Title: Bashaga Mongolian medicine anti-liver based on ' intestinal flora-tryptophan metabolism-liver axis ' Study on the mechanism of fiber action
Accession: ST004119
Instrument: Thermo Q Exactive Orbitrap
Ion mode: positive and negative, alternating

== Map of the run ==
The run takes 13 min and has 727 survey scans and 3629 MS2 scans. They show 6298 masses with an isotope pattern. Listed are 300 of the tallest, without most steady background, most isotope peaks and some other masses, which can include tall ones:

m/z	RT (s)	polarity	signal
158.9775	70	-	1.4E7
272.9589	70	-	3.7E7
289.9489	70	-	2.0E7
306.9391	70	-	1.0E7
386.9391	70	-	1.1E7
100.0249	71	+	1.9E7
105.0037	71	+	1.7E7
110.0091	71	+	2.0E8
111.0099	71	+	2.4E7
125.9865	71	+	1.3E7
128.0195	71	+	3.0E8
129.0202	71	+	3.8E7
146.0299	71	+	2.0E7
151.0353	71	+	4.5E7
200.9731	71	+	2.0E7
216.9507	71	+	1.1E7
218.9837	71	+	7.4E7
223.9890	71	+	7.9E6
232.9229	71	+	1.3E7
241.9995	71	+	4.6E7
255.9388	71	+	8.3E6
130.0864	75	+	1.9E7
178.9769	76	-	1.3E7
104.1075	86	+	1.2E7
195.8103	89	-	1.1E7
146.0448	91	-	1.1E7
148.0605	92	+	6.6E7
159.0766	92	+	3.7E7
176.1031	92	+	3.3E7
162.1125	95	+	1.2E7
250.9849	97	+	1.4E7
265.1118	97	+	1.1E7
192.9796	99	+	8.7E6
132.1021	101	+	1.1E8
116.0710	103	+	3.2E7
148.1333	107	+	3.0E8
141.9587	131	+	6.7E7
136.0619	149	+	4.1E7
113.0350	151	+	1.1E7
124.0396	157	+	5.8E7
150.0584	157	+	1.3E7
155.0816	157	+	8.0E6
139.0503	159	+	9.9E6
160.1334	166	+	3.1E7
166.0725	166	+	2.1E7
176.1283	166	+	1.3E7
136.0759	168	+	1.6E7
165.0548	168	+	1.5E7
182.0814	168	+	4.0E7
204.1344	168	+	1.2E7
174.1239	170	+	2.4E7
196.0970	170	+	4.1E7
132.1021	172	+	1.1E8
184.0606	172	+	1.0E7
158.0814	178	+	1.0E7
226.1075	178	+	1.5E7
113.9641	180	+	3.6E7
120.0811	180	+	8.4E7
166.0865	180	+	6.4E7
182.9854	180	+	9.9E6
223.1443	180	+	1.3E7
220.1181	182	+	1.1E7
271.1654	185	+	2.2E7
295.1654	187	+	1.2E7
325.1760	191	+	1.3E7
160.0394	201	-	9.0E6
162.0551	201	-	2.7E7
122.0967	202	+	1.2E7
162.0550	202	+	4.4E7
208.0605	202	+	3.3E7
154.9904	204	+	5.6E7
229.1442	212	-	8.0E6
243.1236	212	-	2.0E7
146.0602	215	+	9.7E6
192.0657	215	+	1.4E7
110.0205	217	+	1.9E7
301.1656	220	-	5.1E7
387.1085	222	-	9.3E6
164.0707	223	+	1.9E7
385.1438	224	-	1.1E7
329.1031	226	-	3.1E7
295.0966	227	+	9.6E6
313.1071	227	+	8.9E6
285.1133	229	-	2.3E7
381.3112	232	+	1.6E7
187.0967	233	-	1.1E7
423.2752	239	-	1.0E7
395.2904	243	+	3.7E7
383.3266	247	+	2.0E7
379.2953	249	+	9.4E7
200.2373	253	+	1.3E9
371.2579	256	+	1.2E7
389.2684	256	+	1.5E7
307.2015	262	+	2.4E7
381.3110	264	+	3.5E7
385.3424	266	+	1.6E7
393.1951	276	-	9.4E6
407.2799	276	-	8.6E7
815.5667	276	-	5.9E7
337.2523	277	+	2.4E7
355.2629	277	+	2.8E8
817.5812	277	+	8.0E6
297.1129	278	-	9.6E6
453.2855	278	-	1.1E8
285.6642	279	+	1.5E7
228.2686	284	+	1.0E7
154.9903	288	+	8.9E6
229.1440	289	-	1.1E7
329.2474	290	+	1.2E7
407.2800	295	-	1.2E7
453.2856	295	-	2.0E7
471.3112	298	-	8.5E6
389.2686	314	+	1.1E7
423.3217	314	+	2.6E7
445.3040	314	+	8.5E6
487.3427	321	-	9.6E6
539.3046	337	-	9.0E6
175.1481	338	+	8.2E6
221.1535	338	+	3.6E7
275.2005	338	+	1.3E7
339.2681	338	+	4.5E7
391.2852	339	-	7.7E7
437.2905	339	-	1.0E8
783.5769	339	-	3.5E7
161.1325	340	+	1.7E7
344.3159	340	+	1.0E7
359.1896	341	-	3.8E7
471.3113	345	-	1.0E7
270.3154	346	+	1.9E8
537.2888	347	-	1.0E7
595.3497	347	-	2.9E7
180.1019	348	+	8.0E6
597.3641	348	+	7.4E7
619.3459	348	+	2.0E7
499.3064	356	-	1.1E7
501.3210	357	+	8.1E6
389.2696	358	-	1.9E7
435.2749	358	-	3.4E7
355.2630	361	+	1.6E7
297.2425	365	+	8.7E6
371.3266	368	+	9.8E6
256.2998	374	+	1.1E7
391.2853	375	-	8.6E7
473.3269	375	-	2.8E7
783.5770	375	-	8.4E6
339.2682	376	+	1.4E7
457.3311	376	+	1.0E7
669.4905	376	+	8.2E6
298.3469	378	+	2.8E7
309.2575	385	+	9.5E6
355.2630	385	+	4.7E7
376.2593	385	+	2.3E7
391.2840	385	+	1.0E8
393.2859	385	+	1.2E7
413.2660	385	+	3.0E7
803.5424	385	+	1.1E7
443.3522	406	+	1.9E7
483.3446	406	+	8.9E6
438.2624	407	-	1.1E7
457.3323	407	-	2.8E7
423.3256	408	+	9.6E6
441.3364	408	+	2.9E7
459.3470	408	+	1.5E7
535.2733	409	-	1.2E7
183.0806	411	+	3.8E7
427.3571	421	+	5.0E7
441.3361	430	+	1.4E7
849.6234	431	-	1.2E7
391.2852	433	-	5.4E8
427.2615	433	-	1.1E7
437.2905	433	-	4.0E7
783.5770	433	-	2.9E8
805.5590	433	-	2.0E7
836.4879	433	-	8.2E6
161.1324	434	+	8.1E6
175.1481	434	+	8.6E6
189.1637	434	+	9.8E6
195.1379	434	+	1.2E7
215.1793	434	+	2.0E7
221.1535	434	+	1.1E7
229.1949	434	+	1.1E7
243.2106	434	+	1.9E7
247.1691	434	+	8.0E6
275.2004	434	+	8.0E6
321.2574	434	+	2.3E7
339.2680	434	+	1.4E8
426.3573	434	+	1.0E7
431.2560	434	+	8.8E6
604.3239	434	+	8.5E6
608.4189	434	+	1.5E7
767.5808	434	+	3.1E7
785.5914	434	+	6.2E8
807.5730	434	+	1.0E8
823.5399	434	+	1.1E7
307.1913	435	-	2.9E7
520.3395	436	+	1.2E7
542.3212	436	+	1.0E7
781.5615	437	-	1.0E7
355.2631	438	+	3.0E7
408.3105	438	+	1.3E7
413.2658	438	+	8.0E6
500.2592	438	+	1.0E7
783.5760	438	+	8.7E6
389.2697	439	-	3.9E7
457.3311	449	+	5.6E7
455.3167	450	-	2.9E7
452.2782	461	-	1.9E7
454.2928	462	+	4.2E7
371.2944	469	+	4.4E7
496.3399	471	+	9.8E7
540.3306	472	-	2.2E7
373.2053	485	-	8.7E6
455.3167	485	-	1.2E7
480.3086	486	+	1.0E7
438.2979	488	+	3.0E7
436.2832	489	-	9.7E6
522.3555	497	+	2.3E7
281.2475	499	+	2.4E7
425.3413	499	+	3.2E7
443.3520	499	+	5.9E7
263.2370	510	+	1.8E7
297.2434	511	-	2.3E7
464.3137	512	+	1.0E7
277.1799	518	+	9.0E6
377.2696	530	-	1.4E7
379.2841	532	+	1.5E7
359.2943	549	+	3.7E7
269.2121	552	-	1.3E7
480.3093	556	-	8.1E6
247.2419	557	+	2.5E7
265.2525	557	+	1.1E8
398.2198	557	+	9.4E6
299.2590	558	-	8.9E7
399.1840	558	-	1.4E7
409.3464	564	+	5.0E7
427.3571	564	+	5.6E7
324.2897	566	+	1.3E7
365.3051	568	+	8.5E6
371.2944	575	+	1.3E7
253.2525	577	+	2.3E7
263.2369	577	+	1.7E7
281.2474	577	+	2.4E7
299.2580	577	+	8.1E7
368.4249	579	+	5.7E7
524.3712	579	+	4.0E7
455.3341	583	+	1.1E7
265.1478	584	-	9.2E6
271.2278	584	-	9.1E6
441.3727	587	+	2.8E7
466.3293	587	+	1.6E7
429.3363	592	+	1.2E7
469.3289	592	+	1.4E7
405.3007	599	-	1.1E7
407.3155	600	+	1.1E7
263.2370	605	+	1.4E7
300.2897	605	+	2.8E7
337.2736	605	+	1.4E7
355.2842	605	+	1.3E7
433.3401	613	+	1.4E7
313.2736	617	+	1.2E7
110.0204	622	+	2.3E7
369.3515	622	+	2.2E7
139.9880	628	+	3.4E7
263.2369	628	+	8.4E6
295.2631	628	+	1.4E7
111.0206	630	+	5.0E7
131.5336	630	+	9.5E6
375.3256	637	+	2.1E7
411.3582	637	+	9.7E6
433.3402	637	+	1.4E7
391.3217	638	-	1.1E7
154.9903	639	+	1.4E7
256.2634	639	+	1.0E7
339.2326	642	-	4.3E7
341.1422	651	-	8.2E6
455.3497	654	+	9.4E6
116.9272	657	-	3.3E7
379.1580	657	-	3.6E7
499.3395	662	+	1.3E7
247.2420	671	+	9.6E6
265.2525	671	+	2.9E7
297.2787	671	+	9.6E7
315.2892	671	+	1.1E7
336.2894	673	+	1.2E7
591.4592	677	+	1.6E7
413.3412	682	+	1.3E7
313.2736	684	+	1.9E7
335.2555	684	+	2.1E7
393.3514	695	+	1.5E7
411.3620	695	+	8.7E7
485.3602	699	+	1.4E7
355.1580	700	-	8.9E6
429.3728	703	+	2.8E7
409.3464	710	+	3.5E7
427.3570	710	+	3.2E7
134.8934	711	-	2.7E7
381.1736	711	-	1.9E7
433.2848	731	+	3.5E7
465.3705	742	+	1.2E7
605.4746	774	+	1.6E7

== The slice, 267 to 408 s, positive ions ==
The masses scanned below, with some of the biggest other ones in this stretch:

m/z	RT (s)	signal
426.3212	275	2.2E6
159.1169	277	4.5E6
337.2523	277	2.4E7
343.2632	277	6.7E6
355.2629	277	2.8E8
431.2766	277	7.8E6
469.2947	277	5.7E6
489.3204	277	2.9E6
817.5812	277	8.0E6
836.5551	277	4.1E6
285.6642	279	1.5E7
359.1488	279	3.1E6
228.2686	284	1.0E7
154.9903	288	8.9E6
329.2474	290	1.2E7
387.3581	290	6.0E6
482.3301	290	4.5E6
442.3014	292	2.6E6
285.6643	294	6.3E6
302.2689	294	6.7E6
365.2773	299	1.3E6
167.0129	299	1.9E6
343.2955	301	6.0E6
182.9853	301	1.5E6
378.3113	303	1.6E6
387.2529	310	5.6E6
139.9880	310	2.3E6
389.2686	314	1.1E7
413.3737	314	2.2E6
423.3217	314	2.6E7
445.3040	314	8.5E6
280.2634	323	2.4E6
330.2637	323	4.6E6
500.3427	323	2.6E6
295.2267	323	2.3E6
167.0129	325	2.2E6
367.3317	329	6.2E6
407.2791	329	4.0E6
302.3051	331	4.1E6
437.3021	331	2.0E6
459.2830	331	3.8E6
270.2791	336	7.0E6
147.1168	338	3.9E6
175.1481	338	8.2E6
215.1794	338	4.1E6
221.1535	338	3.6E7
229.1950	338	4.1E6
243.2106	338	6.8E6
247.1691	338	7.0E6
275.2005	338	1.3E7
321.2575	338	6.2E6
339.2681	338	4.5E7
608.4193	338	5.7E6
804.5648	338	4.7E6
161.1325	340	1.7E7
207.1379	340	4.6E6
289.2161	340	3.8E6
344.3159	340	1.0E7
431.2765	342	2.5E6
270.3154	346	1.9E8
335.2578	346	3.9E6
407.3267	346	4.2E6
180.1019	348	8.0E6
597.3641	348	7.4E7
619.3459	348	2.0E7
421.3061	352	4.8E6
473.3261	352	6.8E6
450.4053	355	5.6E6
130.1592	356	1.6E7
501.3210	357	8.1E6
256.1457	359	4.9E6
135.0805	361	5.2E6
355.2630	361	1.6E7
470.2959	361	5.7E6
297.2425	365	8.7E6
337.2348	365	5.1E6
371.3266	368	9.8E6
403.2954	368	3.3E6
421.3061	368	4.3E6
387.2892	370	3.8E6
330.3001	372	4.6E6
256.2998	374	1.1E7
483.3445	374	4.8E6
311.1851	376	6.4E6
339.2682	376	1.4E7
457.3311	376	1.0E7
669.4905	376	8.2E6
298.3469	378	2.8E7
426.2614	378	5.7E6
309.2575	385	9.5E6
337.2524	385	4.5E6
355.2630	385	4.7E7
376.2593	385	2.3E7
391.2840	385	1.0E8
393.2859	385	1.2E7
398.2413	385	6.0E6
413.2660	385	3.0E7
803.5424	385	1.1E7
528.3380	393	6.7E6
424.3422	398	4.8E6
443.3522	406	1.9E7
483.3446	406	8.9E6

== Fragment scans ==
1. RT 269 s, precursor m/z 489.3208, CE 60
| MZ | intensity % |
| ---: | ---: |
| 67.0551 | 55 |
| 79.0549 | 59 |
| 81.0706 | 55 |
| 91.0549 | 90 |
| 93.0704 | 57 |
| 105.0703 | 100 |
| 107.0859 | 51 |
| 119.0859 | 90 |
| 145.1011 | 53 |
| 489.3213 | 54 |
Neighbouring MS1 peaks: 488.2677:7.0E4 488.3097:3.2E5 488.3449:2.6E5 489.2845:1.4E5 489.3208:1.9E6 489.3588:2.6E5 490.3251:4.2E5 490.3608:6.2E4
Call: Tentatively CC1(C)CCC2(C(=O)O)CCC3=C(CCC4C3(C)CCC3C4(C)CC(O)C(O)C3(C)C(=O)O)C2C1 or a related isomer (C29H44O6, [M+H]+). Confidence 0.52.
Assigned peaks:
- 489.3213: C29H45O6+ (precursor)
- 145.1011: C11H13+
- 119.0859: C9H11+
- 107.0859: C8H11+
- 105.0703: C8H9+
- 93.0704: C7H9+
- 91.0549: C7H7+
- 81.0706: C6H9+
- 79.0549: C6H7+
- 67.0551: C5H7+
Possible structures for C29H44O6 [M+H]+ (probability):
- CC1(C)CCC2(C(=O)O)CCC3=C(CCC4C3(C)CCC3C4(C)CC(O)C(O)C3(C)C(=O)O)C2C1 (34%)
- none of these (66%)

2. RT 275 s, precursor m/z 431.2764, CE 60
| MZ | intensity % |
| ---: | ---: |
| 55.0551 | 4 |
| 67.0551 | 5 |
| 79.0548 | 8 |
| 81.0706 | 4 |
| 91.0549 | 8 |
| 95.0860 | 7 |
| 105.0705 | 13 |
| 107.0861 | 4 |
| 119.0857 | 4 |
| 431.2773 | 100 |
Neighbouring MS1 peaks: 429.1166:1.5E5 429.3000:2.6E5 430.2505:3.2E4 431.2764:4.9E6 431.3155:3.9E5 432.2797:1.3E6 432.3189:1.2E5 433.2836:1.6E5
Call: Tentatively cholic acid, CC(CCC(=O)O)C1CCC2C3C(O)CC4CC(O)CCC4(C)C3CC(O)C12C or a related isomer (C24H40O5, [M+Na]+). Confidence 0.68. Likely class: Steroids and steroid derivatives.
Assigned peaks:
- 431.2773: C24H40NaO5+ (precursor)
- 119.0857: C9H11+
- 107.0861: C8H11+
- 105.0705: C8H9+
- 95.0860: C7H11+
- 91.0549: C7H7+
- 81.0706: C6H9+
- 79.0548: C6H7+
- 67.0551: C5H7+
- 55.0551: C4H7+
Possible structures for C24H40O5 [M+Na]+ (probability):
- cholic acid, CC(CCC(=O)O)C1CCC2C3C(O)CC4CC(O)CCC4(C)C3CC(O)C12C (23%)
- Muricholic acid, CC(CCC(=O)O)C1CCC2C3C(O)C(O)C4CC(O)CCC4(C)C3CCC12C (12%)
- avicholic acid, CC(CCC(=O)O)C1C(O)CC2C3C(O)CC4CC(O)CCC4(C)C3CCC21C (8%)
- 6a,12a-Dihydroxylithocholic acid, CC(CCC(=O)O)C1CCC2C3CC(O)C4CC(O)CCC4(C)C3CC(O)C12C (7%)
- Cygnocholic acid, CC(CCC(=O)O)C1CC(O)C2C3C(O)CC4CC(O)CCC4(C)C3CCC12C (6%)
- none of these (44%)

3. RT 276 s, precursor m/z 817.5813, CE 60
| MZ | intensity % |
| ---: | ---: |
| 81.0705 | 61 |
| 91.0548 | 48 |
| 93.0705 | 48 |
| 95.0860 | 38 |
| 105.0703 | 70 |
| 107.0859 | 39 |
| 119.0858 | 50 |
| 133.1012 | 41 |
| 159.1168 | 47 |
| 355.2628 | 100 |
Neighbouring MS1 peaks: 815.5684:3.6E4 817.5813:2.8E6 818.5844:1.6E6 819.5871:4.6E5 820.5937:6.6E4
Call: Comes out with scan 2, and the two masses fit one molecule, C24H40O5, as [M+Na]+ there and [2M+H]+ here. So this ion is probably C48H81O10+.
Assigned peaks:
- 159.1168: C12H15+
- 133.1012: C10H13+
- 119.0858: C9H11+
- 107.0859: C8H11+
- 105.0703: C8H9+
- 95.0860: C7H11+
- 93.0705: C7H9+
- 91.0548: C7H7+
- 81.0705: C6H9+

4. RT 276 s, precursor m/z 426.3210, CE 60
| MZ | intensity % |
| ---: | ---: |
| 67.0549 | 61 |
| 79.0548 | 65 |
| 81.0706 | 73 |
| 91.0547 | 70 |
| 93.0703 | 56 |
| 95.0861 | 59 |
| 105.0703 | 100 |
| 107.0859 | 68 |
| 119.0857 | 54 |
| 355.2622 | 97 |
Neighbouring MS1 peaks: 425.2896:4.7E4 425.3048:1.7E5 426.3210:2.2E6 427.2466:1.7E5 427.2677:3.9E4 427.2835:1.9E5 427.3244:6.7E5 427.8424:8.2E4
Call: Elutes with scan 2, and together they fit one molecule, C24H40O5, as [M+Na]+ there and [M+NH4]+ here. Likely cholic acid, CC(CCC(=O)O)C1CCC2C3C(O)CC4CC(O)CCC4(C)C3CC(O)C12C or a close isomer (C24H40O5, [M+NH4]+). Confidence 0.80. Likely class: Steroids and steroid derivatives.
Assigned peaks:
- 119.0857: C9H11+
- 107.0859: C8H11+
- 105.0703: C8H9+
- 95.0861: C7H11+
- 93.0703: C7H9+
- 91.0547: C7H7+
- 81.0706: C6H9+
- 79.0548: C6H7+
- 67.0549: C5H7+
Possible structures for C24H40O5 [M+NH4]+ (probability):
- cholic acid, CC(CCC(=O)O)C1CCC2C3C(O)CC4CC(O)CCC4(C)C3CC(O)C12C (14%)
- avicholic acid, CC(CCC(=O)O)C1C(O)CC2C3C(O)CC4CC(O)CCC4(C)C3CCC21C (5%)
- 6a,12a-Dihydroxylithocholic acid, CC(CCC(=O)O)C1CCC2C3CC(O)C4CC(O)CCC4(C)C3CC(O)C12C (4%)
- none of these (77%)

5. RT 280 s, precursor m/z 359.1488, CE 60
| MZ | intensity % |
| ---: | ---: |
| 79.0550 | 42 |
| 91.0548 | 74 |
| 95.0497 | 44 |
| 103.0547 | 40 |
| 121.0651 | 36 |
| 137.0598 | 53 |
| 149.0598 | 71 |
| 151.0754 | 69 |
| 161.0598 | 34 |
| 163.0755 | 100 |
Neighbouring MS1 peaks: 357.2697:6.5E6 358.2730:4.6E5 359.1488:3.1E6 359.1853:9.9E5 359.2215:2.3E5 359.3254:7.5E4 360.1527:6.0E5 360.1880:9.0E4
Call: C20H23O6+; most likely C20H22O6 as [M+H]+. No structure assigned. Confidence 0.71.
Assigned peaks:
- 163.0755: C10H11O2+ (loss of C10H12O4)
- 161.0598: C10H9O2+ (loss of C10H14O4)
- 151.0754: C9H11O2+
- 149.0598: C9H9O2+
- 137.0598: C8H9O2+
- 121.0651: C8H9O+
- 103.0547: C8H7+
- 95.0497: C6H7O+
- 91.0548: C7H7+
- 79.0550: C6H7+

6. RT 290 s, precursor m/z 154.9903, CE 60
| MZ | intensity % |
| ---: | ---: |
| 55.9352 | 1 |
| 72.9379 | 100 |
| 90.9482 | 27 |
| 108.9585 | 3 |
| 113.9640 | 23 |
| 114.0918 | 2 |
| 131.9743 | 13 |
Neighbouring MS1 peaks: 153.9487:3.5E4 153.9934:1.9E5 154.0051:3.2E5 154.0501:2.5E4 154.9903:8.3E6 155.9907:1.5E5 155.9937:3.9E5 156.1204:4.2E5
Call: Likely inorganic or metal-containing ion. Confidence 0.80.

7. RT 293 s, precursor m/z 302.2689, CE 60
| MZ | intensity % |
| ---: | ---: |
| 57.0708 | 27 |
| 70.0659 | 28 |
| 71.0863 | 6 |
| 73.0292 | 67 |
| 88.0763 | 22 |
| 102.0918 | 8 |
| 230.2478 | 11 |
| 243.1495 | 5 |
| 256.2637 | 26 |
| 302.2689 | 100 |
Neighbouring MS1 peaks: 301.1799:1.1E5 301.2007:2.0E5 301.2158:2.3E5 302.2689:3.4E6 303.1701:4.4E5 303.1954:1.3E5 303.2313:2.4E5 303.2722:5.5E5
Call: C17H36NO3+; most likely C17H35NO3 as [M+H]+. No structure assigned. Confidence 0.75.
Assigned peaks:
- 302.2689: C17H36NO3+ (precursor)
- 102.0918: C5H12NO+
- 88.0763: C4H10NO+
- 73.0292: C3H5O2+
- 71.0863: C5H11+
- 70.0659: C4H8N+
- 57.0708: C4H9+

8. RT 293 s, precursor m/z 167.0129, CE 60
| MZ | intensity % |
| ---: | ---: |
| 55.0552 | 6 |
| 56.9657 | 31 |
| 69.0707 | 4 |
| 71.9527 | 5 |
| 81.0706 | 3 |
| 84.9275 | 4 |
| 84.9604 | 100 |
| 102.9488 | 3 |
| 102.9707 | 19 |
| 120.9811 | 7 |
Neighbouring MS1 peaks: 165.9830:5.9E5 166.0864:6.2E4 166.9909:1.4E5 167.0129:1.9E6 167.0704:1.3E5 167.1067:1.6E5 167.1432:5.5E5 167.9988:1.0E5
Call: Probably not a sample metabolite as such: calcium adduct ion, CaC5H7N2O2+. Confidence 0.75.

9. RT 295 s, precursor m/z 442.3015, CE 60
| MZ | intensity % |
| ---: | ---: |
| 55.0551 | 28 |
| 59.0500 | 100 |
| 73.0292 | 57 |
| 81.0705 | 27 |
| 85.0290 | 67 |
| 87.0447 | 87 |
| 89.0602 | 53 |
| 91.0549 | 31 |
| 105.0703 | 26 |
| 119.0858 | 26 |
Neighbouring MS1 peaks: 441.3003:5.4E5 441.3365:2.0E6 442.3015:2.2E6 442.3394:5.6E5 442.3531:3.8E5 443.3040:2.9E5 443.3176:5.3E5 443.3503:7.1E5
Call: Low-mass fragments fit 119.0858 C9H11+, 105.0703 C8H9+, 91.0549 C7H7+, 89.0602 C4H9O2+, 87.0447 C4H7O2+, 85.0290 C4H5O2+, 81.0705 C6H9+, 73.0292 C3H5O2+.

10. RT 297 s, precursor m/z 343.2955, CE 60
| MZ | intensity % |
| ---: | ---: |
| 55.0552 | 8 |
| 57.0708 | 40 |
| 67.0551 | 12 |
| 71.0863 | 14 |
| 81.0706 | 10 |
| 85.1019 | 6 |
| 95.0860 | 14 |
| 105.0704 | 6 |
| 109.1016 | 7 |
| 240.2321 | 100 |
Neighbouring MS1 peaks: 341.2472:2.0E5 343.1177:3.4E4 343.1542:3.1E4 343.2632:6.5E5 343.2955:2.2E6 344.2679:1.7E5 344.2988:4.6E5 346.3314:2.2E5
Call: Ion formula C19H39N2O3+; adduct and structure open.

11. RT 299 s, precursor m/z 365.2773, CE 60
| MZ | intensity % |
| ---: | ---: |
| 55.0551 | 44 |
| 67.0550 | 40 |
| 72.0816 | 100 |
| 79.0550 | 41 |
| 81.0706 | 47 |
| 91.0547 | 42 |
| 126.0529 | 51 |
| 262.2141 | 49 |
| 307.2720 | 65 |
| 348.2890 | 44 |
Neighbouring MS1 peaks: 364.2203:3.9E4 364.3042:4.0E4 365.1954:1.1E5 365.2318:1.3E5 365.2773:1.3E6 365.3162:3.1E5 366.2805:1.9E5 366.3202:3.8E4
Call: Tentatively Lauramidopropyl betaine, CCCCCCCCCCCC(=O)NCCC[N+](C)(C)CC(=O)[O-] or a related isomer (C19H38N2O3, [M+Na]+). Confidence 0.58.
Assigned peaks:
- 126.0529: C4H9NNaO2+
- 91.0547: C7H7+
- 81.0706: C6H9+
- 79.0550: C6H7+
- 72.0816: C4H10N+
- 67.0550: C5H7+
- 55.0551: C4H7+

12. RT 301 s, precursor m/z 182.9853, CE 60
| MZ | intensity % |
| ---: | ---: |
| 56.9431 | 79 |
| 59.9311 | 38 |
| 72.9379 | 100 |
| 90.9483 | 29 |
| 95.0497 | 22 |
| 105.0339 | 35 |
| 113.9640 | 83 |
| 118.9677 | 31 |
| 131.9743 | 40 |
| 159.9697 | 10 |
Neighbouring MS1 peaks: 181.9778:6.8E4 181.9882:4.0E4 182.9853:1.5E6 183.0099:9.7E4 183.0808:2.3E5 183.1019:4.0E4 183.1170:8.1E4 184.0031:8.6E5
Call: Likely inorganic or metal-containing ion. Confidence 0.80.

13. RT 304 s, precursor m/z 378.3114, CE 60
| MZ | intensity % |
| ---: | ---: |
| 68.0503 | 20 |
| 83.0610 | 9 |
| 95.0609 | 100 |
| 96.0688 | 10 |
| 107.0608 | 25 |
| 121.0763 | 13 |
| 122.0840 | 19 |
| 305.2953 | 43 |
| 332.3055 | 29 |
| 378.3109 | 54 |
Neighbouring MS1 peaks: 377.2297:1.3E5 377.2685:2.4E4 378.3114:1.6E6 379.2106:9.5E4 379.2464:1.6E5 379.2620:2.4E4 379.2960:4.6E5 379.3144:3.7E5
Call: Low-mass fragments fit 121.0763 C7H9N2+, 107.0608 C6H7N2+, 95.0609 C5H7N2+, 83.0610 C4H7N2+.

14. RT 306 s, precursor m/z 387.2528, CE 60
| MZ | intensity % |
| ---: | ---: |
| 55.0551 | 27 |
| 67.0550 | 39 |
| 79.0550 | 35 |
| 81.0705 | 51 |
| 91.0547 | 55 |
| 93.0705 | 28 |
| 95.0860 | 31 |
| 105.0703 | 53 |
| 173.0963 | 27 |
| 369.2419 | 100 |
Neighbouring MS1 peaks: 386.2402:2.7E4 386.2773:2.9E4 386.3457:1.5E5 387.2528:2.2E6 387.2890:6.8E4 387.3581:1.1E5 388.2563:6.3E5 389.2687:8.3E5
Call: Ion formula C24H35O4+; adduct and structure open. Confidence 1.00. Likely class: Steroids and steroid derivatives.
Assigned peaks:
- 173.0963: C12H13O+
- 105.0703: C8H9+
- 95.0860: C7H11+
- 93.0705: C7H9+
- 91.0547: C7H7+
- 81.0705: C6H9+
- 79.0550: C6H7+
- 67.0550: C5H7+
- 55.0551: C4H7+

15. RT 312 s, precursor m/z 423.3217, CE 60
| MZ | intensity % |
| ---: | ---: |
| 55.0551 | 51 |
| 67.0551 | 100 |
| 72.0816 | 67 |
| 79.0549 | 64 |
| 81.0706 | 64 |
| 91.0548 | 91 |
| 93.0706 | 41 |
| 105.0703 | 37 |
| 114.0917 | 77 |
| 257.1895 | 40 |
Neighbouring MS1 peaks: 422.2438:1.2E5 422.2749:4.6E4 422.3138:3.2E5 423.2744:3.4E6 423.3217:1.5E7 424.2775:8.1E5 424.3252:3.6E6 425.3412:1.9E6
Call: Best ion formula, uncertain: C24H43N2O4+. Confidence 0.69.
Assigned peaks:
- 114.0917: C6H12NO+
- 105.0703: C8H9+
- 93.0706: C7H9+
- 91.0548: C7H7+
- 81.0706: C6H9+
- 79.0549: C6H7+
- 72.0816: C4H10N+
- 67.0551: C5H7+
- 55.0551: C4H7+

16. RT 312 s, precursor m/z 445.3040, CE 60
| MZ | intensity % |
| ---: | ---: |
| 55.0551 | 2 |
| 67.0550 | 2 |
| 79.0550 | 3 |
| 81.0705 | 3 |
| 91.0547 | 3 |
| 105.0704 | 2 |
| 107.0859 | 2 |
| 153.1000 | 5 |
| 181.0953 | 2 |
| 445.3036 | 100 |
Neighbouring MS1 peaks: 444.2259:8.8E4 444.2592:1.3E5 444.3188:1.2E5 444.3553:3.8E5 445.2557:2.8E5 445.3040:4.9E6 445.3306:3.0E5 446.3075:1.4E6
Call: Low-mass fragments fit 107.0859 C8H11+, 105.0704 C8H9+, 91.0547 C7H7+, 81.0705 C6H9+, 79.0550 C6H7+, 67.0550 C5H7+.

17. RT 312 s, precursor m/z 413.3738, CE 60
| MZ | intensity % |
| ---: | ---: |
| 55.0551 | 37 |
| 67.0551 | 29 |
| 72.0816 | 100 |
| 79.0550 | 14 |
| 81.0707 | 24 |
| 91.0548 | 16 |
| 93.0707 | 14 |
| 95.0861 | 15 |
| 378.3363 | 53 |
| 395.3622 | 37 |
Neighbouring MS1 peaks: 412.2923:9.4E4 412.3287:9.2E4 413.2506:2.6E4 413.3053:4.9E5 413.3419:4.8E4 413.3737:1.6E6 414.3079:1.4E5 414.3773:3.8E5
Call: C24H49N2O3+; most likely C24H48N2O3 as [M+H]+. No structure assigned. Confidence 0.85.
Assigned peaks:
- 95.0861: C7H11+
- 93.0707: C7H9+
- 91.0548: C7H7+
- 81.0707: C6H9+
- 79.0550: C6H7+
- 72.0816: C4H10N+
- 67.0551: C5H7+
- 55.0551: C4H7+

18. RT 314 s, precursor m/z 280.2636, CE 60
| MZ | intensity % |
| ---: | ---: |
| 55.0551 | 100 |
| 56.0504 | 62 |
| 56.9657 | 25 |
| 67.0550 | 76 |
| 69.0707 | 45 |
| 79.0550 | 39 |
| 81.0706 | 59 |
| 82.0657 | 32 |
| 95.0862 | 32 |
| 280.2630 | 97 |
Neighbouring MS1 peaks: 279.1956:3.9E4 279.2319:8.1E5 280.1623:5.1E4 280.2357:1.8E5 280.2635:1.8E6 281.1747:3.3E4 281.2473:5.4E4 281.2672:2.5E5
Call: Low-mass fragments fit 95.0862 C7H11+, 82.0657 C5H8N+, 81.0706 C6H9+, 79.0550 C6H7+.

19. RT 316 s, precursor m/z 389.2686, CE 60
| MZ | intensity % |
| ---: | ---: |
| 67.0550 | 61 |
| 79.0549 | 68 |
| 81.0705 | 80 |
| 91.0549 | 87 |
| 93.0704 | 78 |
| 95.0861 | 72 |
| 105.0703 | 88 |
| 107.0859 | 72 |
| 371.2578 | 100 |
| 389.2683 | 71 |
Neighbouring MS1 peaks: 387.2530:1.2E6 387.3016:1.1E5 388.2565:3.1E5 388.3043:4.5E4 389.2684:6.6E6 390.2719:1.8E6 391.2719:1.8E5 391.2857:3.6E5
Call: Ion formula C24H37O4+; adduct and structure open. Confidence 1.00. Likely class: Steroids and steroid derivatives.
Assigned peaks:
- 389.2683: C24H37O4+ (precursor)
- 107.0859: C8H11+
- 105.0703: C8H9+
- 95.0861: C7H11+
- 93.0704: C7H9+
- 91.0549: C7H7+
- 81.0705: C6H9+
- 79.0549: C6H7+
- 67.0550: C5H7+

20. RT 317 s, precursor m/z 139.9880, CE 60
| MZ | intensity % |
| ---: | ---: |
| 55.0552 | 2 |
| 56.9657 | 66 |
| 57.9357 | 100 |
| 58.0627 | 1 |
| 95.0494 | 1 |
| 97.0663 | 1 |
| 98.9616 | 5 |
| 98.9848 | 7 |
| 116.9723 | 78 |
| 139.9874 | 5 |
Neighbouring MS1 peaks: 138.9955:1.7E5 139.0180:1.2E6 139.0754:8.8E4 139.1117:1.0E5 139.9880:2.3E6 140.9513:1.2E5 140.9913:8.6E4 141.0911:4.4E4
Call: Likely inorganic or metal-containing ion. Confidence 0.80.

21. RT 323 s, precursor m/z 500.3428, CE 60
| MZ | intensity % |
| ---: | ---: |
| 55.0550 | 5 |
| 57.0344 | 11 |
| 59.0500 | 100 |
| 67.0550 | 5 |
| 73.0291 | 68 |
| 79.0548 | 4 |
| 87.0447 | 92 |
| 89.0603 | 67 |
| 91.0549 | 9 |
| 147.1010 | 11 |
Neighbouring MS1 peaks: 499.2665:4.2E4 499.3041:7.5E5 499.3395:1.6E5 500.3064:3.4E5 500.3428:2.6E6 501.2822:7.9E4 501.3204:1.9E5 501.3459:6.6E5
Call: Best ion formula, uncertain: C23H50NO10+. The call may need more than this one scan. Confidence 0.67.
Assigned peaks:
- 91.0549: C7H7+
- 89.0603: C4H9O2+
- 87.0447: C4H7O2+
- 73.0291: C3H5O2+
- 67.0550: C5H7+
- 59.0500: C3H7O+
- 57.0344: C3H5O+
- 55.0550: C4H7+
Possible structures for C23H46O10 [M+NH4]+ (probability):
- CCCCCCC(=O)OCCOCCOCCOCCOCCOCCOCCOCCO (27%)
- none of these (73%)

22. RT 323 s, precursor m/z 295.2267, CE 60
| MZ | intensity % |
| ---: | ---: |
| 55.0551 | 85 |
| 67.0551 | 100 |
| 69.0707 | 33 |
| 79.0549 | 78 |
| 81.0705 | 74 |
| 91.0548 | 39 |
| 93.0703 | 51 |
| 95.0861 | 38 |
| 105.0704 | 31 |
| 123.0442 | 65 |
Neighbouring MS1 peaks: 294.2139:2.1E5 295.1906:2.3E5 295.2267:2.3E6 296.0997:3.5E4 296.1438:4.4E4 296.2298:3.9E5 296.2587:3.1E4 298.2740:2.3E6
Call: C18H31O3+; most likely C18H30O3 as [M+H]+. No structure assigned. Confidence 0.74.
Assigned peaks:
- 123.0442: C7H7O2+ (loss of C11H24O)
- 105.0704: C8H9+ (loss of C10H22O3)
- 95.0861: C7H11+
- 93.0703: C7H9+
- 91.0548: C7H7+
- 81.0705: C6H9+
- 79.0549: C6H7+
- 69.0707: C5H9+
- 67.0551: C5H7+
- 55.0551: C4H7+

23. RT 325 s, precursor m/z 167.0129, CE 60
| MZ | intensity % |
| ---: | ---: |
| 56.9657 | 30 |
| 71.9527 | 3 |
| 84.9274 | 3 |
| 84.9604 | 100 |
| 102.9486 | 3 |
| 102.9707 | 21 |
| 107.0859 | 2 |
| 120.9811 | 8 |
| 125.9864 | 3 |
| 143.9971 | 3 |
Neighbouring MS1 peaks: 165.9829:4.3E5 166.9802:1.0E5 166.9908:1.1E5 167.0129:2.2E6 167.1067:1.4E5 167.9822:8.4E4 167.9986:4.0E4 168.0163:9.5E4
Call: Probably not a sample metabolite as such: calcium adduct ion, CaC5H7N2O2+. Confidence 0.75.

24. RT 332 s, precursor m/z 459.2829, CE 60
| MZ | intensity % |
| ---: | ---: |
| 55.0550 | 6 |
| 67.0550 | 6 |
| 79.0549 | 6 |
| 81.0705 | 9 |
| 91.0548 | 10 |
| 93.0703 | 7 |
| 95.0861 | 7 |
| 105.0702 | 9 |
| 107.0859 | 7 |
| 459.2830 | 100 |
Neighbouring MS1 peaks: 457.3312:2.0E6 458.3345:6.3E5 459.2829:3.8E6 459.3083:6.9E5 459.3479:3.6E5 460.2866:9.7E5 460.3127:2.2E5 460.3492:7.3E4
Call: Low-mass fragments fit 107.0859 C8H11+, 105.0702 C8H9+, 95.0861 C7H11+, 93.0703 C7H9+, 91.0548 C7H7+, 81.0705 C6H9+, 79.0549 C6H7+, 67.0550 C5H7+.

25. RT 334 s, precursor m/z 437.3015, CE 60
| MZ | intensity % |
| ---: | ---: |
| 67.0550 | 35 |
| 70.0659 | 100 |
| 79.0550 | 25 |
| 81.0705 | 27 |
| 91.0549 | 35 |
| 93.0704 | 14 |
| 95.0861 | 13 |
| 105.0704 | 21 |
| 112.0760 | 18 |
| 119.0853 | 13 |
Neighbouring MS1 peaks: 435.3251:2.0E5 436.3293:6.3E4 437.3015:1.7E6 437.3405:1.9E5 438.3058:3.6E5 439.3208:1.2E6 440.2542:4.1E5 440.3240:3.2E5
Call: Candidate ion formulas, none certain: C24H41N2O5+, score 0.66. The first would be C24H40N2O5 as [M+H]+. If C24H41N2O5+: assigned ions: 119.0853 C9H11+, 112.0760 C6H10NO+, 105.0704 C8H9+, 95.0861 C7H11+, 93.0704 C7H9+, 91.0549 C7H7+, 81.0705 C6H9+, 79.0550 C6H7+, 70.0659 C4H8N+, 67.0550 C5H7+.

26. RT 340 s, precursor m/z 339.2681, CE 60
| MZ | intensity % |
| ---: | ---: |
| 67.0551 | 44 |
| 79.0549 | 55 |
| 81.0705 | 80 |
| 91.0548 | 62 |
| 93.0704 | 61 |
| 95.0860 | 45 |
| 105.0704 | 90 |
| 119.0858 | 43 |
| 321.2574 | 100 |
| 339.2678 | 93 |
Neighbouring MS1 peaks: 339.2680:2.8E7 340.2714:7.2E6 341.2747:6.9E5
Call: Ion formula C24H35O+; adduct and structure open. Confidence 0.97.
Assigned peaks:
- 339.2678: C24H35O+ (precursor)
- 119.0858: C9H11+
- 105.0704: C8H9+
- 95.0860: C7H11+
- 93.0704: C7H9+
- 91.0548: C7H7+
- 81.0705: C6H9+
- 79.0549: C6H7+
- 67.0551: C5H7+

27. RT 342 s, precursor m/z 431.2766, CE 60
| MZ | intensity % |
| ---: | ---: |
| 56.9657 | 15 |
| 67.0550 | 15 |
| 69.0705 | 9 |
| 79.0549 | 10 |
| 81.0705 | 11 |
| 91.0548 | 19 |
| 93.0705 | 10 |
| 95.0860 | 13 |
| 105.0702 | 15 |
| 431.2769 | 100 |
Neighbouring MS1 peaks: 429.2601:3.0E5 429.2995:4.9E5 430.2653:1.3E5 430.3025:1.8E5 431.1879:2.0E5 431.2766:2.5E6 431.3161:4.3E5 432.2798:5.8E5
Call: Tentatively cholic acid, CC(CCC(=O)O)C1CCC2C3C(O)CC4CC(O)CCC4(C)C3CC(O)C12C or a related isomer (C24H40O5, [M+Na]+). Confidence 0.69. Likely class: Steroids and steroid derivatives.
Assigned peaks:
- 431.2769: C24H40NaO5+ (precursor)
- 105.0702: C8H9+
- 95.0860: C7H11+
- 93.0705: C7H9+
- 91.0548: C7H7+
- 81.0705: C6H9+
- 79.0549: C6H7+
- 69.0705: C5H9+
- 67.0550: C5H7+
Possible structures for C24H40O5 [M+Na]+ (probability):
- cholic acid, CC(CCC(=O)O)C1CCC2C3C(O)CC4CC(O)CCC4(C)C3CC(O)C12C (23%)
- Muricholic acid, CC(CCC(=O)O)C1CCC2C3C(O)C(O)C4CC(O)CCC4(C)C3CCC12C (12%)
- avicholic acid, CC(CCC(=O)O)C1C(O)CC2C3C(O)CC4CC(O)CCC4(C)C3CCC21C (8%)
- 6a,12a-Dihydroxylithocholic acid, CC(CCC(=O)O)C1CCC2C3CC(O)C4CC(O)CCC4(C)C3CC(O)C12C (7%)
- Cygnocholic acid, CC(CCC(=O)O)C1CC(O)C2C3C(O)CC4CC(O)CCC4(C)C3CCC12C (6%)
- none of these (44%)

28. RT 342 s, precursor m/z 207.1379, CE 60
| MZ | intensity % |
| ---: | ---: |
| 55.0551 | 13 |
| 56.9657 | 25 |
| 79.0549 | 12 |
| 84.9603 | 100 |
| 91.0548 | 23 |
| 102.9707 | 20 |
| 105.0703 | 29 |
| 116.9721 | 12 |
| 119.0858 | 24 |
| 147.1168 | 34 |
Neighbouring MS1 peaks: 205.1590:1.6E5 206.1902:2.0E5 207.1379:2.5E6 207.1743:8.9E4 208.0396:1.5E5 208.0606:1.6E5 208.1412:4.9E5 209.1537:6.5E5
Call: Ion formula C13H19O2+; adduct and structure open. Much of the strong signal is not assigned to this ion.

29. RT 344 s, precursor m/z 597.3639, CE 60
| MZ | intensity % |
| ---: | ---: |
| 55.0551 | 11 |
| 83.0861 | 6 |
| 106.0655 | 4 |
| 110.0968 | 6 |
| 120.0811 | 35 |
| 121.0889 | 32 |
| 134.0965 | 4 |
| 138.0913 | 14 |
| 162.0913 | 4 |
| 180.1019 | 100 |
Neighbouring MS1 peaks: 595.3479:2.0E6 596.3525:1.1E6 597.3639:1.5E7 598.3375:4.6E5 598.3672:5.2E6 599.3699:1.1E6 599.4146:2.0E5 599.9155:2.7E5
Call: [M+H]+ of C33H48N4O6, probably Stercobilinogen, CCC1C(=O)NC(Cc2[nH]c(Cc3[nH]c(CC4NC(=O)C(C)C4CC)c(C)c3CCC(=O)O)c(CCC(=O)O)c2C)C1C. Another ion of the same compound would help confirm this. Confidence 0.72.
Assigned peaks:
- 180.1019: C10H14NO2+
- 162.0913: C10H12NO+
- 138.0913: C8H12NO+
- 134.0965: C9H12N+
- 121.0889: C8H11N+•
- 120.0811: C8H10N+
- 110.0968: C7H12N+
- 106.0655: C7H8N+
- 83.0861: C6H11+
- 55.0551: C4H7+

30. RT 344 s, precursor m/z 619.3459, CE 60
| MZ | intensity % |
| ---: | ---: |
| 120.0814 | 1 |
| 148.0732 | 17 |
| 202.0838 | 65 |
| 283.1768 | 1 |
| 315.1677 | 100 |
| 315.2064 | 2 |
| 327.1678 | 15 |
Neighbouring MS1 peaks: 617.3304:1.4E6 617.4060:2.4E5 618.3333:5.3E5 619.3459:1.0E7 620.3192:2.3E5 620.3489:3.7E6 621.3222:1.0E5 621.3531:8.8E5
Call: Elutes with scan 29, and together they fit one molecule, C33H48N4O6, as [M+H]+ there and [M+Na]+ here. [M+Na]+ of C33H48N4O6, probably Stercobilinogen, CCC1C(=O)NC(Cc2[nH]c(Cc3[nH]c(CC4NC(=O)C(C)C4CC)c(C)c3CCC(=O)O)c(CCC(=O)O)c2C)C1C. Confidence 0.77.
Assigned peaks:
- 327.1678: C14H23N4O5+
- 315.1677: C13H23N4O5+
Possible structures for C33H48N4O6 [M+Na]+ (probability):
- Stercobilinogen, CCC1C(=O)NC(Cc2[nH]c(Cc3[nH]c(CC4NC(=O)C(C)C4CC)c(C)c3CCC(=O)O)c(CCC(=O)O)c2C)C1C (77%)
- none of these (23%)

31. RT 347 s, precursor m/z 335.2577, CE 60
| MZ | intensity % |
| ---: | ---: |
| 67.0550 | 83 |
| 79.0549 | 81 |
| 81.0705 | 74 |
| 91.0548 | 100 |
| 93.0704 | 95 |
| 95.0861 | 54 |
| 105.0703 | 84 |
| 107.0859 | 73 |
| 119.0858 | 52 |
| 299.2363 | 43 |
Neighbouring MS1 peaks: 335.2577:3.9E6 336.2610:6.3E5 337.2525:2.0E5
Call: A weak lead: MG 18:3, C21H36O4, [M+H-H2O]+. Confidence 0.66.
Assigned peaks:
- 119.0858: C9H11+
- 107.0859: C8H11+
- 105.0703: C8H9+
- 95.0861: C7H11+
- 93.0704: C7H9+
- 91.0548: C7H7+
- 81.0705: C6H9+
- 79.0549: C6H7+
- 67.0550: C5H7+

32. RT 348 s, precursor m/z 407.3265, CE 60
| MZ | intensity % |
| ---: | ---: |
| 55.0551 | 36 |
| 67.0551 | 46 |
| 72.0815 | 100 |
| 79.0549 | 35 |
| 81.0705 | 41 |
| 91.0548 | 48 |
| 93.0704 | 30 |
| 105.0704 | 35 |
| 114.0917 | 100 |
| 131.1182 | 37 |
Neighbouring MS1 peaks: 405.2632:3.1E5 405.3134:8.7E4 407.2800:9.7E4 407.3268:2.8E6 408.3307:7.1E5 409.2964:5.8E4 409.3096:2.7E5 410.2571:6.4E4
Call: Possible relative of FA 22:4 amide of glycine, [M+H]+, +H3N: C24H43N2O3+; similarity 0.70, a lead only. Candidate ion formulas, none certain: C24H43N2O3+, score 0.73. The first would be C24H42N2O3 as [M+H]+. If C24H43N2O3+: fragments: 131.1182 C6H15N2O+, 114.0917 C6H12NO+, 105.0704 C8H9+, 93.0704 C7H9+, 91.0548 C7H7+, 81.0705 C6H9+, 79.0549 C6H7+, 72.0815 C4H10N+, 67.0551 C5H7+, 55.0551 C4H7+.

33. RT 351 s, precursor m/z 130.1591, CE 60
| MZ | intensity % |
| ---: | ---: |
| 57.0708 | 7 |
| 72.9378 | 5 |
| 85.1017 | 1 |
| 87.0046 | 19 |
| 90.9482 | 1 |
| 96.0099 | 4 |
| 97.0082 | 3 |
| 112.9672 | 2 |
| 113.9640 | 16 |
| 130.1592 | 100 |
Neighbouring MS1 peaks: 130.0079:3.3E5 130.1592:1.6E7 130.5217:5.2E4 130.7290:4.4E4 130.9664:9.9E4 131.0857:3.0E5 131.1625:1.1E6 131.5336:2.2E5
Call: Best ion formula, uncertain: C8H20N+.

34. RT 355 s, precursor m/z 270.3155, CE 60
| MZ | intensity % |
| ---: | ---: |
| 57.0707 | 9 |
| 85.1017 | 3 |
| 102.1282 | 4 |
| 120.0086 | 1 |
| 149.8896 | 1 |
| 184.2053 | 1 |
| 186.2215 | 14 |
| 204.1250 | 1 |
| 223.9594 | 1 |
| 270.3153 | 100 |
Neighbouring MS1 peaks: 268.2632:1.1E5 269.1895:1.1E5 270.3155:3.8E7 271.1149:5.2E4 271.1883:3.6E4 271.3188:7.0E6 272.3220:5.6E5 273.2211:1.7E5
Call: Low-mass fragments fit 102.1282 C6H16N+, 85.1017 C6H13+.

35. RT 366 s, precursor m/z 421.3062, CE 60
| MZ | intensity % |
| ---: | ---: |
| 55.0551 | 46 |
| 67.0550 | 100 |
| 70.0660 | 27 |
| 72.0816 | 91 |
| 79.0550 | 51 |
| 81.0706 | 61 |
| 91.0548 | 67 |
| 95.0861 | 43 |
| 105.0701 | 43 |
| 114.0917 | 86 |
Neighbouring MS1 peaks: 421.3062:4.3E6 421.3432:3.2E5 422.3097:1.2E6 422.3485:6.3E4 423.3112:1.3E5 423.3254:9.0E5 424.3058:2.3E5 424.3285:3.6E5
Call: C24H41N2O4+; most likely C24H40N2O4 as [M+H]+. No structure assigned. Confidence 0.74.
Assigned peaks:
- 114.0917: C6H12NO+
- 105.0701: C8H9+
- 95.0861: C7H11+
- 91.0548: C7H7+
- 81.0706: C6H9+
- 79.0550: C6H7+
- 72.0816: C4H10N+
- 70.0660: C4H8N+
- 67.0550: C5H7+
- 55.0551: C4H7+

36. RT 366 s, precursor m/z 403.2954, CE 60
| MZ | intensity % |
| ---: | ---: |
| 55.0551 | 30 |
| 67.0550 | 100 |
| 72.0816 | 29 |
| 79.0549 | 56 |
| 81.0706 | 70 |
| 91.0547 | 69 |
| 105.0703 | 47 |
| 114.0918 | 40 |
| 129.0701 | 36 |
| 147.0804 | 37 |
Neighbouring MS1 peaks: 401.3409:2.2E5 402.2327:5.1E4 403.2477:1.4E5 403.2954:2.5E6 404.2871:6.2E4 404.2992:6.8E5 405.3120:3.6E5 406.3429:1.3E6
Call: Appears at about the same time as scan 35, and the two masses fit one molecule, C24H40N2O4, as [M+H]+ there and [M+H-H2O]+ here. That would make the ion C24H39N2O3+.
Assigned peaks:
- 147.0804: C10H11O+
- 129.0701: C10H9+
- 114.0918: C6H12NO+
- 105.0703: C8H9+
- 91.0547: C7H7+
- 81.0706: C6H9+
- 79.0549: C6H7+
- 72.0816: C4H10N+
- 67.0550: C5H7+
- 55.0551: C4H7+

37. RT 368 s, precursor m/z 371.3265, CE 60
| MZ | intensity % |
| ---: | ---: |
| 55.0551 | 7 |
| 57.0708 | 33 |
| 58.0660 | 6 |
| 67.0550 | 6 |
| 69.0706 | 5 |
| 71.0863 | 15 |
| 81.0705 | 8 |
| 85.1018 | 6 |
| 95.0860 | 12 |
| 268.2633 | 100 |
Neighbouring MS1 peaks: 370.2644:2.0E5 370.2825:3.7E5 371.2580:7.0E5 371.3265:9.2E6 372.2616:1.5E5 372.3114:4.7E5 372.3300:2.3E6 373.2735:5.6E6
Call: Ion formula C21H43N2O3+; adduct and structure open.

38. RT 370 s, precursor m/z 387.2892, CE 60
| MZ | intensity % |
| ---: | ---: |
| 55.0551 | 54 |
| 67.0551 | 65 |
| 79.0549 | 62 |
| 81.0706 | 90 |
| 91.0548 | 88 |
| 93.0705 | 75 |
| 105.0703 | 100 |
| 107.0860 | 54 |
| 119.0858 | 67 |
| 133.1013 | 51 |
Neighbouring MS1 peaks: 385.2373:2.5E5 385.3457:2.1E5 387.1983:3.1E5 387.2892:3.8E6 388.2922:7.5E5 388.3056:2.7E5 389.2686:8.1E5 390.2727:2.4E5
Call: A weak lead: MG 22:5, C25H40O4, [M+H-H2O]+. Confidence 0.58.
Assigned peaks:
- 133.1013: C10H13+
- 119.0858: C9H11+
- 107.0860: C8H11+
- 105.0703: C8H9+
- 93.0705: C7H9+
- 91.0548: C7H7+
- 81.0706: C6H9+
- 79.0549: C6H7+
- 67.0551: C5H7+
- 55.0551: C4H7+

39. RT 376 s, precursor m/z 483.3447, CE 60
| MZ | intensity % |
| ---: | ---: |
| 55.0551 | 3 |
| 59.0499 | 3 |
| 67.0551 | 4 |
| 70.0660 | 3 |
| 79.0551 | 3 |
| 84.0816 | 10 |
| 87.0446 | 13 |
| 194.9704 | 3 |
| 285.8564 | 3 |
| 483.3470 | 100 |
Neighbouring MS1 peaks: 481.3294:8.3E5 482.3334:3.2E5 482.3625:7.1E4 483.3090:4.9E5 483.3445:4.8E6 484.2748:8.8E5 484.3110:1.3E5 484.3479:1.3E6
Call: Candidate ion formulas, none certain: C25H48N4O3P+, score 0.23. Low-mass fragments fit 87.0446 C4H7O2+, 84.0816 C5H10N+.

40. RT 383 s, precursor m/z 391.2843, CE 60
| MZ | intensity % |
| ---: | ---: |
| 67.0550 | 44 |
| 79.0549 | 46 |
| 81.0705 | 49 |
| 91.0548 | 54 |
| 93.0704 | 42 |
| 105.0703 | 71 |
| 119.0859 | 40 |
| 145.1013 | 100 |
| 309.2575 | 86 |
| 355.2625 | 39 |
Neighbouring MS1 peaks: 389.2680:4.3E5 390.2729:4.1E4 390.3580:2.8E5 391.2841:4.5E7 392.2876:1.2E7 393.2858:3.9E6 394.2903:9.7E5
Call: C24H39O4+; most likely C24H38O4 as [M+H]+. No structure assigned. Confidence 0.88. Likely class: Steroids and steroid derivatives.
Assigned peaks:
- 145.1013: C11H13+
- 119.0859: C9H11+
- 105.0703: C8H9+
- 93.0704: C7H9+
- 91.0548: C7H7+
- 81.0705: C6H9+
- 79.0549: C6H7+
- 67.0550: C5H7+

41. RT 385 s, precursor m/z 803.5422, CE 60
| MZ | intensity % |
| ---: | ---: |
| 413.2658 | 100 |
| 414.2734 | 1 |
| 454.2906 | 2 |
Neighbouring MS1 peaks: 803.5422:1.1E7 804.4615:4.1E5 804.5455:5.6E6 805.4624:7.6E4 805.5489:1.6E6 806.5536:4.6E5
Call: Elutes with scan 40, and together they fit one molecule, C24H38O4, as [M+H]+ there and [2M+Na]+ here. The ion is then C48H76NaO8+.

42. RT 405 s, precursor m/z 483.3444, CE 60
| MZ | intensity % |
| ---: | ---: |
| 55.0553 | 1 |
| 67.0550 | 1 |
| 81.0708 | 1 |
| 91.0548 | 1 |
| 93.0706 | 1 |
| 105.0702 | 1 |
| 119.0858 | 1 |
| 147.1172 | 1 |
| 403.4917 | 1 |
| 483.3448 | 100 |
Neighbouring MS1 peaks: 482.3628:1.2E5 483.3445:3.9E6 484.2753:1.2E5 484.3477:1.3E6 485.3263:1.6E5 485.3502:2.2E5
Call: Best ion formula, uncertain: C29H48NaO4+. Confidence 0.56.
Assigned peaks:
- 483.3448: C29H48NaO4+ (precursor)
- 147.1172: C11H15+
- 119.0858: C9H11+
- 105.0702: C8H9+
- 93.0706: C7H9+
- 91.0548: C7H7+
- 81.0708: C6H9+
- 67.0550: C5H7+
- 55.0553: C4H7+

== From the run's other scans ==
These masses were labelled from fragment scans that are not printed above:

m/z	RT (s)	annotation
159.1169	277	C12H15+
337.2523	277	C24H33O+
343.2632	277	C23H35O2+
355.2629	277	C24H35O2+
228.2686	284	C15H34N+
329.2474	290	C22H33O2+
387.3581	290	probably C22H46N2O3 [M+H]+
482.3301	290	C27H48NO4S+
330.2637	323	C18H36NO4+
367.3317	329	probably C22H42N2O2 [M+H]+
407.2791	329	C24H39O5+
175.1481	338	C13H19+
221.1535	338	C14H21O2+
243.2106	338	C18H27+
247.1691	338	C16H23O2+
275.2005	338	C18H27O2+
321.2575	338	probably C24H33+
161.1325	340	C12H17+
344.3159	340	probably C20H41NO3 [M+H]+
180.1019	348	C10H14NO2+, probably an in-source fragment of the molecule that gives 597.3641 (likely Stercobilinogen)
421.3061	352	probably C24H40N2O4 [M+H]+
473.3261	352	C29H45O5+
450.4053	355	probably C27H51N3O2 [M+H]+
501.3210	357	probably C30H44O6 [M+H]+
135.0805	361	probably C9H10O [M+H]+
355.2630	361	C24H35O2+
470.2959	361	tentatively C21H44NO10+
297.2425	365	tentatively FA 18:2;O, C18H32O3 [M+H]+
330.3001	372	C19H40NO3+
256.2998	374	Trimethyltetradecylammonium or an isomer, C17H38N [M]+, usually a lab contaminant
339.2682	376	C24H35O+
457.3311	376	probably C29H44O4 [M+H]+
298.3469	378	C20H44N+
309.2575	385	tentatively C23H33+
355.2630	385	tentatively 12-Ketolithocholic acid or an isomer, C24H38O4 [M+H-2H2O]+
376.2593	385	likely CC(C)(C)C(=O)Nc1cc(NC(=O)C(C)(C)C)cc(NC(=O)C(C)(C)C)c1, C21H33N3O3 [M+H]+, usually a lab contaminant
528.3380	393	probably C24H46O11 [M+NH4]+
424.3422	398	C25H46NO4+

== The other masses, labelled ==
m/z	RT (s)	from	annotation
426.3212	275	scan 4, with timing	probably [M+NH4]+ of the molecule that gives 431.2766 (tentatively cholic acid or an isomer)
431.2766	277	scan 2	tentatively cholic acid or an isomer, C24H40O5 [M+Na]+
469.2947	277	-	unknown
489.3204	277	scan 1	tentatively CC1(C)CCC2(C(=O)O)CCC3=C(CCC4C3(C)CCC3C4(C)CC(O)C(O)C3(C)C(=O)O)C2C1 or an isomer, C29H44O6 [M+H]+
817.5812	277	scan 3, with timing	probably [2M+H]+ of the molecule that gives 431.2766 (tentatively cholic acid or an isomer)
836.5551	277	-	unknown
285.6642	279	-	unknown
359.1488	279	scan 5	probably C20H22O6 [M+H]+
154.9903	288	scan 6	probably an inorganic or metal-containing ion
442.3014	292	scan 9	unknown
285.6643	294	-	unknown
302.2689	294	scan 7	probably C17H35NO3 [M+H]+
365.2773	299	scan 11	tentatively Lauramidopropyl betaine or an isomer, C19H38N2O3 [M+Na]+, usually a lab contaminant
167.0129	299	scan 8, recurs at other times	probably a calcium adduct ion (perhaps background, or a peak's tail)
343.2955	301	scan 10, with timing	probably [M+H]+ of the molecule that gives 365.2773 (tentatively Lauramidopropyl betaine or an isomer), usually a lab contaminant
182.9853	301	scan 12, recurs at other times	probably an inorganic or metal-containing ion (perhaps background, or a peak's tail)
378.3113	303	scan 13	unknown
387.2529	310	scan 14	C24H35O4+
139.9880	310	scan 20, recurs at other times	probably an inorganic or metal-containing ion (perhaps background, or a peak's tail)
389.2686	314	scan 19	C24H37O4+
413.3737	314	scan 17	probably C24H48N2O3 [M+H]+
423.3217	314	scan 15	tentatively C24H43N2O4+
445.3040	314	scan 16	unknown
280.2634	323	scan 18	unknown
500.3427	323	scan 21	tentatively C23H50NO10+
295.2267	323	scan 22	probably C18H30O3 [M+H]+
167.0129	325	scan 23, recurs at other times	probably a calcium adduct ion (perhaps background, or a peak's tail)
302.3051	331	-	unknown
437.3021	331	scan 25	unknown
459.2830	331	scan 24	unknown
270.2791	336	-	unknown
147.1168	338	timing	probably an in-source fragment of the molecule that gives 207.1379 (C13H19O2+)
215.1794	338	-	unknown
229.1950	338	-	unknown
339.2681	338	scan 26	C24H35O+
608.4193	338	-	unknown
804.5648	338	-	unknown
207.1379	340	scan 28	probably C13H19O2+ (the spectrum may be mixed)
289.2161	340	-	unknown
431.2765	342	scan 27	tentatively cholic acid or an isomer, C24H40O5 [M+Na]+
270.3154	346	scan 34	unknown
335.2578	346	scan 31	tentatively MG 18:3, C21H36O4 [M+H-H2O]+
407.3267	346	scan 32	unknown
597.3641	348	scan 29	likely Stercobilinogen, C33H48N4O6 [M+H]+
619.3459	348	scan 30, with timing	probably [M+Na]+ of the molecule that gives 597.3641 (likely Stercobilinogen)
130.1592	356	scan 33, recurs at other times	tentatively C8H20N+ (perhaps background, or a peak's tail)
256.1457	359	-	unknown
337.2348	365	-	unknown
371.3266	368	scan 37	probably C21H43N2O3+
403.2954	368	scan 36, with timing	probably [M+H-H2O]+ of the molecule that gives 421.3061 (C24H40N2O4)
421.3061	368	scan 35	probably C24H40N2O4 [M+H]+
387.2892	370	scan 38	tentatively MG 22:5, C25H40O4 [M+H-H2O]+
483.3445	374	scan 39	unknown
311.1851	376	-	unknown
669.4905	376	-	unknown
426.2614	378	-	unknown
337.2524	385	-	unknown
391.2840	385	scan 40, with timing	probably [M+H]+ of the molecule that gives 355.2630 (tentatively 12-Ketolithocholic acid or an isomer)
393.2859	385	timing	probably [M+NH4]+ of the molecule that gives 376.2593 (C21H33N3O3), usually a lab contaminant
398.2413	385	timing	probably [M+Na]+ of the molecule that gives 376.2593 (C21H33N3O3), usually a lab contaminant
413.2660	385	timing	probably [M+Na]+ of the molecule that gives 355.2630 (tentatively 12-Ketolithocholic acid or an isomer)
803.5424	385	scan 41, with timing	probably [2M+Na]+ of the molecule that gives 355.2630 (tentatively 12-Ketolithocholic acid or an isomer)
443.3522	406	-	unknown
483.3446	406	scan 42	tentatively C29H48NaO4+

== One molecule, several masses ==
- At 277 s, 3 masses probably come from one molecule, tentatively cholic acid or an isomer (C24H40O5): 431.2766 [M+Na]+, 426.3212 [M+NH4]+ and 817.5812 [2M+H]+.
- At 299 s, 2 masses probably come from one molecule, tentatively Lauramidopropyl betaine or an isomer (C19H38N2O3), usually a lab contaminant: 365.2773 [M+Na]+ and 343.2955 [M+H]+.
- At 348 s, 3 masses probably come from one molecule, likely Stercobilinogen (C33H48N4O6): 597.3641 [M+H]+, 619.3459 [M+Na]+ and 180.1019 fragment.
- At 368 s, 2 masses probably come from one molecule, C24H40N2O4: 421.3061 [M+H]+ and 403.2954 [M+H-H2O]+.
- At 385 s, 3 masses probably come from one molecule, likely CC(C)(C)C(=O)Nc1cc(NC(=O)C(C)(C)C)cc(NC(=O)C(C)(C)C)c1 (C21H33N3O3), usually a lab contaminant: 376.2593 [M+H]+, 398.2413 [M+Na]+ and 393.2859 [M+NH4]+.
- At 385 s, 4 masses probably come from one molecule, tentatively 12-Ketolithocholic acid or an isomer (C24H38O4): 355.2630 [M+H-2H2O]+, 391.2840 [M+H]+, 413.2660 [M+Na]+ and 803.5424 [2M+Na]+.